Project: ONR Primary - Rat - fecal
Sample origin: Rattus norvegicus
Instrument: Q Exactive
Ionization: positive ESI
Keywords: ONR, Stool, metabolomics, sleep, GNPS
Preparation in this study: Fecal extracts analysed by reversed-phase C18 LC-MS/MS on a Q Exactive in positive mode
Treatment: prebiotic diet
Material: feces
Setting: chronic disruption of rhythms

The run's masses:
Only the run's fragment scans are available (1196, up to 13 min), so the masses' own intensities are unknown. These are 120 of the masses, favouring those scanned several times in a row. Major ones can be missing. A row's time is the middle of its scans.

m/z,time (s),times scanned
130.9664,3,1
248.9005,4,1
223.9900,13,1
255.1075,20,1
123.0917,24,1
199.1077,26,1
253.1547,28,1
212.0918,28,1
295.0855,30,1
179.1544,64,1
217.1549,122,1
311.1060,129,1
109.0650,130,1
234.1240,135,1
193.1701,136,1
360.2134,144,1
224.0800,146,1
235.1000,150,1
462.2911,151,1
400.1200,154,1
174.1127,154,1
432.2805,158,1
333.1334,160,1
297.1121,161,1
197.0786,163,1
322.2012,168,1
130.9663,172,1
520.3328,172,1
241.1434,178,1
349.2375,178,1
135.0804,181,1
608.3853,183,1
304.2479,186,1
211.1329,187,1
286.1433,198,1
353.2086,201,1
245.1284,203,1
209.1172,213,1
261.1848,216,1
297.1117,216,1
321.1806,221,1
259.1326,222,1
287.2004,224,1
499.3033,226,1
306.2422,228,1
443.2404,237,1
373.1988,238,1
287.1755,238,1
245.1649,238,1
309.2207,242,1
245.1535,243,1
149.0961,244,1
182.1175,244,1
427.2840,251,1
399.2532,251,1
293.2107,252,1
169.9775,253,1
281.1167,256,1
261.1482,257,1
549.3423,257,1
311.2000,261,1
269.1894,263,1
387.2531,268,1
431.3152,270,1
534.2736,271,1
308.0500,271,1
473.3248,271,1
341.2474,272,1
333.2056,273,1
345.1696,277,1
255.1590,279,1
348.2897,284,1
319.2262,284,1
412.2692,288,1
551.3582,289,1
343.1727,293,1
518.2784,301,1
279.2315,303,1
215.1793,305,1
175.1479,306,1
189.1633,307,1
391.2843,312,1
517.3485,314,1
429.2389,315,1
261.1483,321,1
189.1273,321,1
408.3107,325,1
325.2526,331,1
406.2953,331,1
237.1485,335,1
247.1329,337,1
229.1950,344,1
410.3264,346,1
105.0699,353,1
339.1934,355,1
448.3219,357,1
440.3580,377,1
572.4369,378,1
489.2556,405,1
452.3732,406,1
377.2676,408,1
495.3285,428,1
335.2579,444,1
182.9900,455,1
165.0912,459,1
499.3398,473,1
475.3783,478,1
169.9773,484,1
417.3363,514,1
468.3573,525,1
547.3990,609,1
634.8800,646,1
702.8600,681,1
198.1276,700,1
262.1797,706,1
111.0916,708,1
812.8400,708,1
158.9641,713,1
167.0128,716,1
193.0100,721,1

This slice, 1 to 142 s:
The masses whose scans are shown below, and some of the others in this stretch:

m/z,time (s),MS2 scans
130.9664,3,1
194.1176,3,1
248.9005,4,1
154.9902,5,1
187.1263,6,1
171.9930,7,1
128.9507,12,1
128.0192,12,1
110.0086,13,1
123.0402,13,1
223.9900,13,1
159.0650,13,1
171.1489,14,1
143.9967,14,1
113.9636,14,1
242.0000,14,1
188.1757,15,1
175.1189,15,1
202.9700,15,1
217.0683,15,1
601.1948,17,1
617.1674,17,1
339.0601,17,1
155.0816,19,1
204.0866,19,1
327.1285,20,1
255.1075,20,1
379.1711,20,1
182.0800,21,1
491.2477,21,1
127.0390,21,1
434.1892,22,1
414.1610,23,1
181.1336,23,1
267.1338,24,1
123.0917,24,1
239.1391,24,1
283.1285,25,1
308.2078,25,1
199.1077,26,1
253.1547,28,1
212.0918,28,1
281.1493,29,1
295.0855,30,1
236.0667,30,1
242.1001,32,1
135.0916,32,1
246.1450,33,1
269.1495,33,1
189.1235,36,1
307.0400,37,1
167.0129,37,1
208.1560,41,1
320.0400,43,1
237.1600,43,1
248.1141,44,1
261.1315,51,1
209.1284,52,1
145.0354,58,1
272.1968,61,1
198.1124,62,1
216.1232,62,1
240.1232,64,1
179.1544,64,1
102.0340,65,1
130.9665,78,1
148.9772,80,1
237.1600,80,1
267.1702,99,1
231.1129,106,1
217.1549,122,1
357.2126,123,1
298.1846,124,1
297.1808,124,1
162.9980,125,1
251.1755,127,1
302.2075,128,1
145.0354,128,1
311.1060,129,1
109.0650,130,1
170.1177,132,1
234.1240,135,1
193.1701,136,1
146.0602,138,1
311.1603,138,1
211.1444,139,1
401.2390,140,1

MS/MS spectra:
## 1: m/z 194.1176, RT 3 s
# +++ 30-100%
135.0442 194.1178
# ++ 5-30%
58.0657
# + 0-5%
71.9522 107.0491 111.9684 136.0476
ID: [M]+ of C11H16NO2; a weak lead is (4-carboxyphenyl)methyl-trimethylazanium, C[N+](C)(C)Cc1ccc(C(=O)O)cc1 or something close to it. Estimated probability 0.52.
Fragment ions: 194.1178 C11H16NO2+ precursor | 135.0442 C8H7O2+ (loss of C3H9N) | 58.0657 C3H8N+ (loss of C8H8O2)
Candidates for C11H16NO2 [M]+, with the chance of each: (4-carboxyphenyl)methyl-trimethylazanium, C[N+](C)(C)Cc1ccc(C(=O)O)cc1 0.48 | (3-carboxyphenyl)methyl-trimethylazanium, C[N+](C)(C)Cc1cccc(C(=O)O)c1 0.06 | not listed 0.46

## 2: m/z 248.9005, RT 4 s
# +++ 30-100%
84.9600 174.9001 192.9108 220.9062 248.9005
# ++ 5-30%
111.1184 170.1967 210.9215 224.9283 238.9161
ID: Reads as inorganic or metal-containing ion. Estimated probability 0.80.

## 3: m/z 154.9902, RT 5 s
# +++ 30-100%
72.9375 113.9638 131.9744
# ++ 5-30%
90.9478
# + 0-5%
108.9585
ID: Reads as inorganic or metal-containing ion. Estimated probability 0.80.

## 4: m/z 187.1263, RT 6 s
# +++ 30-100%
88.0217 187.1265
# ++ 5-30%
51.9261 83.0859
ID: Likely formula C9H18N2S ([M+H]+, ion C9H19N2S+). Estimated probability 0.90.
Fragment ions: 187.1265 C9H19N2S+ precursor | 88.0217 C3H6NS+ (loss of C6H13N) | 83.0859 C6H11+ (loss of C3H8N2S)
Candidates for C9H18N2S [M+H]+, with the chance of each: N-ethyl-4-propan-2-yl-1,3-thiazinan-2-imine, CCN=C1NC(C(C)C)CCS1 0.04 | 3-butyl-2,3,6,7-tetrahydro-1,4-thiazepin-5-amine, CCCCC1CSCCC(N)=N1 0.04 | CSCC(N)=NC1CCCCC1 (in silico) 0.03 | not listed 0.89

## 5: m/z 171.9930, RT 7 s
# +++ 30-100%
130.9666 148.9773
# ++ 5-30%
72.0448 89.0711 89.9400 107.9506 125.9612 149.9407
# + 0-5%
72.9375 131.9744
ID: Reads as inorganic or metal-containing ion. Estimated probability 0.80.

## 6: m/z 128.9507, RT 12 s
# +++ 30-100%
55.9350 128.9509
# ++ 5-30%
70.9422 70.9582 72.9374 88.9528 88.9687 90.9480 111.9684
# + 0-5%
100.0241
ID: Reads as inorganic or metal-containing ion. Estimated probability 0.80.

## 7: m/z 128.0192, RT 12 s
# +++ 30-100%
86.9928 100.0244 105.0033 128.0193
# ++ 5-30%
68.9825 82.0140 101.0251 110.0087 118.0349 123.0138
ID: Reads as magnesium adduct ion (MgC3H6NO3+). Estimated probability 0.73.

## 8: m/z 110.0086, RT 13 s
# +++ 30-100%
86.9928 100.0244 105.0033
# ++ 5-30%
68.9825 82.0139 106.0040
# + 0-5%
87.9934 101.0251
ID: Reads as magnesium adduct ion (MgC3H4NO2+). Estimated probability 0.96.

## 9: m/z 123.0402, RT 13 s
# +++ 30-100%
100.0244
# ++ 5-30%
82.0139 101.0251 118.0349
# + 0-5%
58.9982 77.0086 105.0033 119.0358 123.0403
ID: Reads as magnesium adduct ion (MgC4H7N2O+). Estimated probability 0.89.

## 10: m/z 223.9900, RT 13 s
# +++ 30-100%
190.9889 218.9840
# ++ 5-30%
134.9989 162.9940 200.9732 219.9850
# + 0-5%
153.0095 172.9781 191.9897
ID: Reads as metal adduct ion. Estimated probability 0.58.

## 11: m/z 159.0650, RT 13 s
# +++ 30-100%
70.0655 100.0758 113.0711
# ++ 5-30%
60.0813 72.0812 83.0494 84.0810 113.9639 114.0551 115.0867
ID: Low-mass fragments fit 114.0551 C5H8NO2+, 113.0711 C5H9N2O+, 83.0494 C5H7O+.

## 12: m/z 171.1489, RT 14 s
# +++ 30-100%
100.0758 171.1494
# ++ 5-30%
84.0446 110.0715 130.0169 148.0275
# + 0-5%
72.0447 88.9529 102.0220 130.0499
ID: Composition C9H19N2O+; not identified further. This scan alone may not settle the call. Estimated probability 0.96.
Fragment ions: 171.1494 C9H19N2O+ precursor | 100.0758 C5H10NO+ (loss of C4H9N) | 84.0446 C4H6NO+ (loss of C5H13N) | 72.0447 C3H6NO+ (loss of C6H13N)

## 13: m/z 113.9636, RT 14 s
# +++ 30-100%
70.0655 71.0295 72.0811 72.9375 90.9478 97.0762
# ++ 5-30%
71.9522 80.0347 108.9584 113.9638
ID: Reads as iron adduct ion (FeC2H4NO+). Estimated probability 0.97.

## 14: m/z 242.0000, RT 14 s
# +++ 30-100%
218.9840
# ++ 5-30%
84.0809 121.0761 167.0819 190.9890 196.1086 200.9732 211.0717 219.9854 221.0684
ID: Reads as inorganic or metal-containing ion. This scan alone may not settle the call. Estimated probability 0.78.

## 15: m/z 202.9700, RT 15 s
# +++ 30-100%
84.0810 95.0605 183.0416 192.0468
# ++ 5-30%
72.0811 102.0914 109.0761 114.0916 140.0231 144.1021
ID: Not annotated.

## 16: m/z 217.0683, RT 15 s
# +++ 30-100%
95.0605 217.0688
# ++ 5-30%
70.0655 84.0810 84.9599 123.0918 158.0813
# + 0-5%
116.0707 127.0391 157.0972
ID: Tentative composition C7H14NaO6+. This scan alone may not settle the call. Some main peaks are unassigned, so the spectrum may be mixed.

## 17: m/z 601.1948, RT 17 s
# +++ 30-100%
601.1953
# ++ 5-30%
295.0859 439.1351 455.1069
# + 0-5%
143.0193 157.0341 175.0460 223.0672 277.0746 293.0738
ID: Composition C21H38NaO18+; not identified further. This ion alone may not settle the call.

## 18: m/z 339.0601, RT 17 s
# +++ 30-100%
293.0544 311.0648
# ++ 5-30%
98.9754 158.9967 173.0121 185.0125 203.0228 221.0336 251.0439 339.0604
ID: Reads as metal adduct ion. Estimated probability 0.72.

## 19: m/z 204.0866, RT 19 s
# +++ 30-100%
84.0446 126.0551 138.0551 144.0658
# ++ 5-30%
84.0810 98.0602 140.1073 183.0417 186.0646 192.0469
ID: [M+H-H2O]+ of C8H15NO6; probably N-acetylglucosamine, CC(=O)NC1C(O)OC(CO)C(O)C1O or a near isomer. Estimated probability 0.73. Class: Organooxygen compounds.
Fragment ions: 144.0658 C6H10NO3+ (loss of C2H4O2) | 138.0551 C7H8NO2+ | 126.0551 C6H8NO2+ (loss of C2H6O3) | 98.0602 C5H8NO+ (loss of C3H6O4) | 84.0810 C5H10N+ (loss of C3H4O5) | 84.0446 C4H6NO+ (loss of C4H8O4)
Candidates for C8H15NO6 [M+H-H2O]+, with the chance of each: N-acetylglucosamine, CC(=O)NC1C(O)OC(CO)C(O)C1O 0.43 | N-Acetyl-D-Mannosamine, CC(=O)NC(C=O)C(O)C(O)C(O)CO 0.05 | not listed 0.52

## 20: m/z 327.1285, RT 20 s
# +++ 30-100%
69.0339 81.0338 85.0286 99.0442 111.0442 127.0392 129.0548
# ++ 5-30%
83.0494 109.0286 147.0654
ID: Composition C12H23O10+; not identified further. Estimated probability 1.00. Class: Fatty Acyls.
Fragment ions: 147.0654 C6H11O4+ (loss of C6H12O6) | 129.0548 C6H9O3+ (loss of C6H14O7) | 127.0392 C6H7O3+ | 111.0442 C6H7O2+ | 109.0286 C6H5O2+ | 99.0442 C5H7O2+ | 85.0286 C4H5O2+ | 83.0494 C5H7O+ | 81.0338 C5H5O+ | 69.0339 C4H5O+
Candidates for C12H24O11 [M+H-H2O]+, with the chance of each: maltitol, OCC(O)C(O)C(OC1OC(CO)C(O)C(O)C1O)C(O)CO 0.28 | alpha-Galf-(1->2)-Gal-OH, OCC(O)C(O)C(O)C(CO)OC1OC(C(O)CO)C(O)C1O 0.03 | not listed 0.69

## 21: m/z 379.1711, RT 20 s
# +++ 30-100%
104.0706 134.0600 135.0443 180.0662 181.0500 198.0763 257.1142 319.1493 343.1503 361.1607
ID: Composition C15H27N2O9+; not identified further. Estimated probability 0.91.
Fragment ions: 361.1607 C15H25N2O8+ (loss of H2O) | 343.1503 C15H23N2O7+ (loss of 2 H2O) | 319.1493 C13H23N2O7+ (loss of C2H4O2) | 257.1142 C11H17N2O5+ (loss of C4H10O4) | 198.0763 C9H12NO4+ (loss of C6H15NO5) | 181.0500 C9H9O4+ | 180.0662 C9H10NO3+ | 135.0443 C8H7O2+ | 134.0600 C8H8NO+ | 104.0706 C4H10NO2+
Candidates for C15H26N2O9 [M+H]+, with the chance of each: CC(=O)NC(C(O)CC(=O)C(=O)O)C(O)C(NC(=O)CC(C)O)C(C)O 0.05 | CC(=O)NC(C(C)O)C1OC(O)(C(=O)O)CC(O)C1NC(=O)CC(C)O 0.04 | CC(=O)NC(C(C)O)C1OC(O)(C(=O)O)CC(O)C1NC(=O)CCCO 0.03 | CC(=O)NC1C(O)CC(O)(C(=O)O)OC1C(NC(=O)CCCO)C(C)O 0.03 | not listed 0.85

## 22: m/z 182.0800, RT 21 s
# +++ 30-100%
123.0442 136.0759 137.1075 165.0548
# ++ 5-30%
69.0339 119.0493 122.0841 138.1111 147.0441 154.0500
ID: Tyrosine, NC(Cc1ccc(O)cc1)C(=O)O; C9H11NO3, [M+H]+. No standard was run. Estimated probability 0.95. Class: Carboxylic acids and derivatives.
Fragment ions: 165.0548 C9H9O3+ (loss of NH3) | 154.0500 C7H8NO3+ (loss of C2H4) | 147.0441 C9H7O2+ (loss of H2O + NH3) | 136.0759 C8H10NO+ tyrosine immonium | 123.0442 C7H7O2+ (loss of C2H5NO) | 119.0493 C8H7O+ (loss of CH5NO2) | 69.0339 C4H5O+ (loss of C5H7NO2)
Candidates for C9H11NO3 [M+H]+, with the chance of each: Tyrosine, NC(Cc1ccc(O)cc1)C(=O)O 0.95 | not listed 0.05

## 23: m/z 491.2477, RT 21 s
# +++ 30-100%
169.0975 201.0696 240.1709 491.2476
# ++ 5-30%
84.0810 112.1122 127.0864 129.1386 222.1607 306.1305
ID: Low-mass fragments fit 169.0975 C8H13N2O2+, 129.1386 C7H17N2+, 127.0864 C6H11N2O+, 112.1122 C7H14N+, 84.0810 C5H10N+. Often a marker: 84.0810 (lysine or pipecolate immonium); isomers are possible.

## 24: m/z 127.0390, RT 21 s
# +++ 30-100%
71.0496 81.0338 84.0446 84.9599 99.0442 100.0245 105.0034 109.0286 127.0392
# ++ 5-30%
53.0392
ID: Composition C6H7O3+; not identified further.

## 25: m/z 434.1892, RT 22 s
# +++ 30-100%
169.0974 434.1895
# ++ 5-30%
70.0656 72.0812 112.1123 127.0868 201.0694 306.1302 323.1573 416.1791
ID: Likely formula C17H31N5O4S2 ([M+H]+, ion C17H32N5O4S2+). Estimated probability 0.87. Class: Carboxylic acids and derivatives.
Fragment ions: 434.1895 C17H32N5O4S2+ precursor | 416.1791 C17H30N5O3S2+ (loss of H2O) | 323.1573 C12H27N4O2S2+ (loss of C5H5NO2) | 306.1302 C12H24N3O2S2+ (loss of C5H8N2O2) | 169.0974 C8H13N2O2+ | 127.0868 C6H11N2O+ | 112.1123 C7H14N+ | 72.0812 C4H10N+ | 70.0656 C4H8N+

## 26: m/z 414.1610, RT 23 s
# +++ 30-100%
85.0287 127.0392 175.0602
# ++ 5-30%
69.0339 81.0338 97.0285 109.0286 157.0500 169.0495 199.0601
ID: Likely formula C15H24O12 ([M+NH4]+, ion C15H28NO12+). Estimated probability 0.81.
Fragment ions: 199.0601 C9H11O5+ | 175.0602 C7H11O5+ | 169.0495 C8H9O4+ | 157.0500 C7H9O4+ | 127.0392 C6H7O3+ | 109.0286 C6H5O2+ | 97.0285 C5H5O2+ | 85.0287 C4H5O2+ | 81.0338 C5H5O+ | 69.0339 C4H5O+

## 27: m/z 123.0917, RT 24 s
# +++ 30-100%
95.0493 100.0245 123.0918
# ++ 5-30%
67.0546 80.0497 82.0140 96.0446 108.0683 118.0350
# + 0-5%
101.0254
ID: Tentative composition C7H11N2+. This scan alone may not settle the call.

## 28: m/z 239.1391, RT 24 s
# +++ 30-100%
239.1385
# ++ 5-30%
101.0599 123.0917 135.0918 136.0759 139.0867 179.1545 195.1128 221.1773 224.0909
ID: Likely formula C12H18N2O3 ([M+H]+, ion C12H19N2O3+). Estimated probability 0.81.
Fragment ions: 239.1385 C12H19N2O3+ precursor | 195.1128 C10H15N2O2+ (loss of C2H4O) | 139.0867 C7H11N2O+ (loss of C5H8O2) | 136.0759 C8H10NO+ (loss of C4H9NO2) | 135.0918 C8H11N2+ (loss of C4H8O3) | 123.0917 C7H11N2+ (loss of C5H8O3) | 101.0599 C5H9O2+ (loss of C7H10N2O)
Candidates for C12H18N2O3 [M+H]+, with the chance of each: NCCCNC(Cc1ccc(O)cc1)C(=O)O 0.37 | not listed 0.63

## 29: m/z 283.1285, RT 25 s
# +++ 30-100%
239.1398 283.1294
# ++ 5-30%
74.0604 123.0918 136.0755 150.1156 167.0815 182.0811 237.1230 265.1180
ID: Likely formula C13H18N2O5 ([M+H]+, ion C13H19N2O5+). Estimated probability 0.84. Class: Carboxylic acids and derivatives. This scan alone may not settle the call.
Fragment ions: 283.1294 C13H19N2O5+ precursor | 265.1180 C13H17N2O4+ (loss of H2O) | 239.1398 C12H19N2O3+ (loss of CO2) | 237.1230 C12H17N2O3+ (loss of CH2O2) | 182.0811 C9H12NO3+ (loss of C4H7NO2) | 167.0815 C8H11N2O2+ (loss of C5H8O3) | 150.1156 C9H14N2+• | 136.0755 C8H10NO+ (loss of C5H9NO4) | 123.0918 C7H11N2+ (loss of C6H8O5) | 74.0604 C3H8NO+
Candidates for C13H18N2O5 [M+H]+, with the chance of each: Thr-Tyr, CC(O)C(N)C(=O)NC(Cc1ccc(O)cc1)C(=O)O 0.32 | COCC(N)C(=O)NC(Cc1ccc(O)cc1)C(=O)O 0.03 | not listed 0.65

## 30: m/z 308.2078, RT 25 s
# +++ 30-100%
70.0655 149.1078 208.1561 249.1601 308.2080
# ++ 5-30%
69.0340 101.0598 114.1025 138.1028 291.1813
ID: Tentative formulas, best first: C15H26N5O2+ 0.74. Top candidate: [M+H]+ of C15H25N5O2. Assuming C15H26N5O2+: assigned ions: 291.1813 C15H23N4O2+, 249.1601 C14H21N2O2+, 208.1561 C10H18N5+, 149.1078 C9H13N2+, 138.1028 C7H12N3+, 114.1025 C5H12N3+, 101.0598 C5H9O2+, 70.0655 C4H8N+, 69.0340 C4H5O+. Neutral losses: NH3 to 291.1813.

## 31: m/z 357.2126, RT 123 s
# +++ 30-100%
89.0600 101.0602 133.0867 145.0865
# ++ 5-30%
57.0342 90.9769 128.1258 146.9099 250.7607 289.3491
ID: Likely formula C15H32O9 ([M+H]+, ion C15H33O9+). Estimated probability 0.96. Class: Glycerolipids.
Fragment ions: 145.0865 C7H13O3+ | 133.0867 C6H13O3+ | 101.0602 C5H9O2+ | 89.0600 C4H9O2+ | 57.0342 C3H5O+
Candidates for C15H32O9 [M+H]+, with the chance of each: 1,3-bis[2-[2-(2-hydroxyethoxy)ethoxy]ethoxy]propan-2-ol, OCCOCCOCCOCC(O)COCCOCCOCCO 0.15 | not listed 0.85

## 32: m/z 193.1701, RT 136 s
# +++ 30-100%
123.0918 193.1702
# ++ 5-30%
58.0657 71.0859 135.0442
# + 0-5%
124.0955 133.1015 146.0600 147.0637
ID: Tentative composition C12H21N2+. Estimated probability 0.88.
Fragment ions: 193.1702 C12H21N2+ precursor | 123.0918 C7H11N2+ (loss of C5H10) | 71.0859 C5H11+ (loss of C7H10N2) | 58.0657 C3H8N+ (loss of C9H13N)

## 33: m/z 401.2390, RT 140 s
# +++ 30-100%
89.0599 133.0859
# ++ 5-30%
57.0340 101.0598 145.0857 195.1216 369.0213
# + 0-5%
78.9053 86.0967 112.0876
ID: Likely formula C17H36O10 ([M+H]+, ion C17H37O10+). Estimated probability 0.98.
Fragment ions: 145.0857 C7H13O3+ | 133.0859 C6H13O3+ | 101.0598 C5H9O2+ | 89.0599 C4H9O2+ | 57.0340 C3H5O+
Candidates for C17H36O10 [M+H]+, with the chance of each: OCCOCCOCCOCCOCC(O)COCCOCCOCCO (in silico) 0.08 | OCCOCCOCCOCCOCC(CO)OCCOCCOCCO (in silico) 0.03 | not listed 0.89

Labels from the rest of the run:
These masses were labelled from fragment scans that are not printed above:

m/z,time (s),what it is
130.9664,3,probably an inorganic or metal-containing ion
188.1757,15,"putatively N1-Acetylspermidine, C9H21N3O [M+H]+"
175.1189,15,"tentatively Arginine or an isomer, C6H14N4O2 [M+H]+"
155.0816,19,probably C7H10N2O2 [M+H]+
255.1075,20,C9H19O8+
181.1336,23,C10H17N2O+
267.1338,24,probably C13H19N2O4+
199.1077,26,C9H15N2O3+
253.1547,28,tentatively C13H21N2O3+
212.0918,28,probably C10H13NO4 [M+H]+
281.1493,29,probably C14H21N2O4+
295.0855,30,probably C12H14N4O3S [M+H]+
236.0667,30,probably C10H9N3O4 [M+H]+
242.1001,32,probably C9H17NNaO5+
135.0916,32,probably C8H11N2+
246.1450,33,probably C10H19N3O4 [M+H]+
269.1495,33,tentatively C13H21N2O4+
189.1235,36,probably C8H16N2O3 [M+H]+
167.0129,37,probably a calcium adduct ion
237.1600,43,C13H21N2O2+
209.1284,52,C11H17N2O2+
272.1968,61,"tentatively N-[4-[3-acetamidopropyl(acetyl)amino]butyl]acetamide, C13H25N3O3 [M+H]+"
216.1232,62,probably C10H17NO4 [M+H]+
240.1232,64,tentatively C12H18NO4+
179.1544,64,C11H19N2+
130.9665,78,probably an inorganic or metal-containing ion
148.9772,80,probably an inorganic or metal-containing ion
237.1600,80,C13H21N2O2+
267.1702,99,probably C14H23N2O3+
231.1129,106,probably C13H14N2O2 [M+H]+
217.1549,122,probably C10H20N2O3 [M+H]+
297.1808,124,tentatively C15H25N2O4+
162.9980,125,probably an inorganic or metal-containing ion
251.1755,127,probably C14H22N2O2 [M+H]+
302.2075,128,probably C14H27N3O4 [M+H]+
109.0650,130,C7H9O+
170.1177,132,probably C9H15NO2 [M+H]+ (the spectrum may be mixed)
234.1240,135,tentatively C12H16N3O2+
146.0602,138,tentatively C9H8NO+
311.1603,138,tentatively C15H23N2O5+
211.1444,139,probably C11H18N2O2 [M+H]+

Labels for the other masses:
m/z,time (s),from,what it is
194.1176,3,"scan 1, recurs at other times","tentatively (4-carboxyphenyl)methyl-trimethylazanium or an isomer, C11H16NO2 [M]+, usually a lab contaminant (perhaps background, or a peak's tail)"
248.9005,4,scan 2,probably an inorganic or metal-containing ion
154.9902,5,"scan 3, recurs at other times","probably an inorganic or metal-containing ion (perhaps background, or a peak's tail)"
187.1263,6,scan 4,probably C9H18N2S [M+H]+
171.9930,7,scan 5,probably an inorganic or metal-containing ion
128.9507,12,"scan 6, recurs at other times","probably an inorganic or metal-containing ion (perhaps background, or a peak's tail)"
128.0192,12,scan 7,probably a magnesium adduct ion
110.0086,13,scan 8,probably a magnesium adduct ion
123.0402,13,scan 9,probably a magnesium adduct ion
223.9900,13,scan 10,probably a metal adduct ion
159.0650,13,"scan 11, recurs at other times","unlabelled (perhaps background, or a peak's tail)"
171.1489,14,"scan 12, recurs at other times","probably C9H19N2O+ (perhaps background, or a peak's tail)"
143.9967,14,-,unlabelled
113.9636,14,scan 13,probably an iron adduct ion
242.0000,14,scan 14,probably an inorganic or metal-containing ion
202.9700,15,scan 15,unlabelled
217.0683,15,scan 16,tentatively C7H14NaO6+ (the spectrum may be mixed)
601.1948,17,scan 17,probably C21H38NaO18+
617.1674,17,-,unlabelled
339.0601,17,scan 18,probably a metal adduct ion
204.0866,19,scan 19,"likely N-acetylglucosamine or an isomer, C8H15NO6 [M+H-H2O]+"
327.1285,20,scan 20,C12H23O10+
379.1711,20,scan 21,C15H27N2O9+
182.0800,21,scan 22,"Tyrosine, C9H11NO3 [M+H]+"
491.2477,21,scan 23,unlabelled
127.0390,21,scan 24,probably C6H7O3+
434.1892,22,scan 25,probably C17H31N5O4S2 [M+H]+
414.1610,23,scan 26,probably C15H24O12 [M+NH4]+
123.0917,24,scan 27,tentatively C7H11N2+
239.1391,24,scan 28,probably C12H18N2O3 [M+H]+
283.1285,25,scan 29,probably C13H18N2O5 [M+H]+
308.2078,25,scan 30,unlabelled
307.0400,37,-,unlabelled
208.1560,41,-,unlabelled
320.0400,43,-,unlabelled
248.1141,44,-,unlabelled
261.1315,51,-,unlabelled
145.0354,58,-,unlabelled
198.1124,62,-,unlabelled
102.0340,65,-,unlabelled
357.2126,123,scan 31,probably C15H32O9 [M+H]+
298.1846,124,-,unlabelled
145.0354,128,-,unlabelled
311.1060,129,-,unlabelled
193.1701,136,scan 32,tentatively C12H21N2+
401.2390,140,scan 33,probably C17H36O10 [M+H]+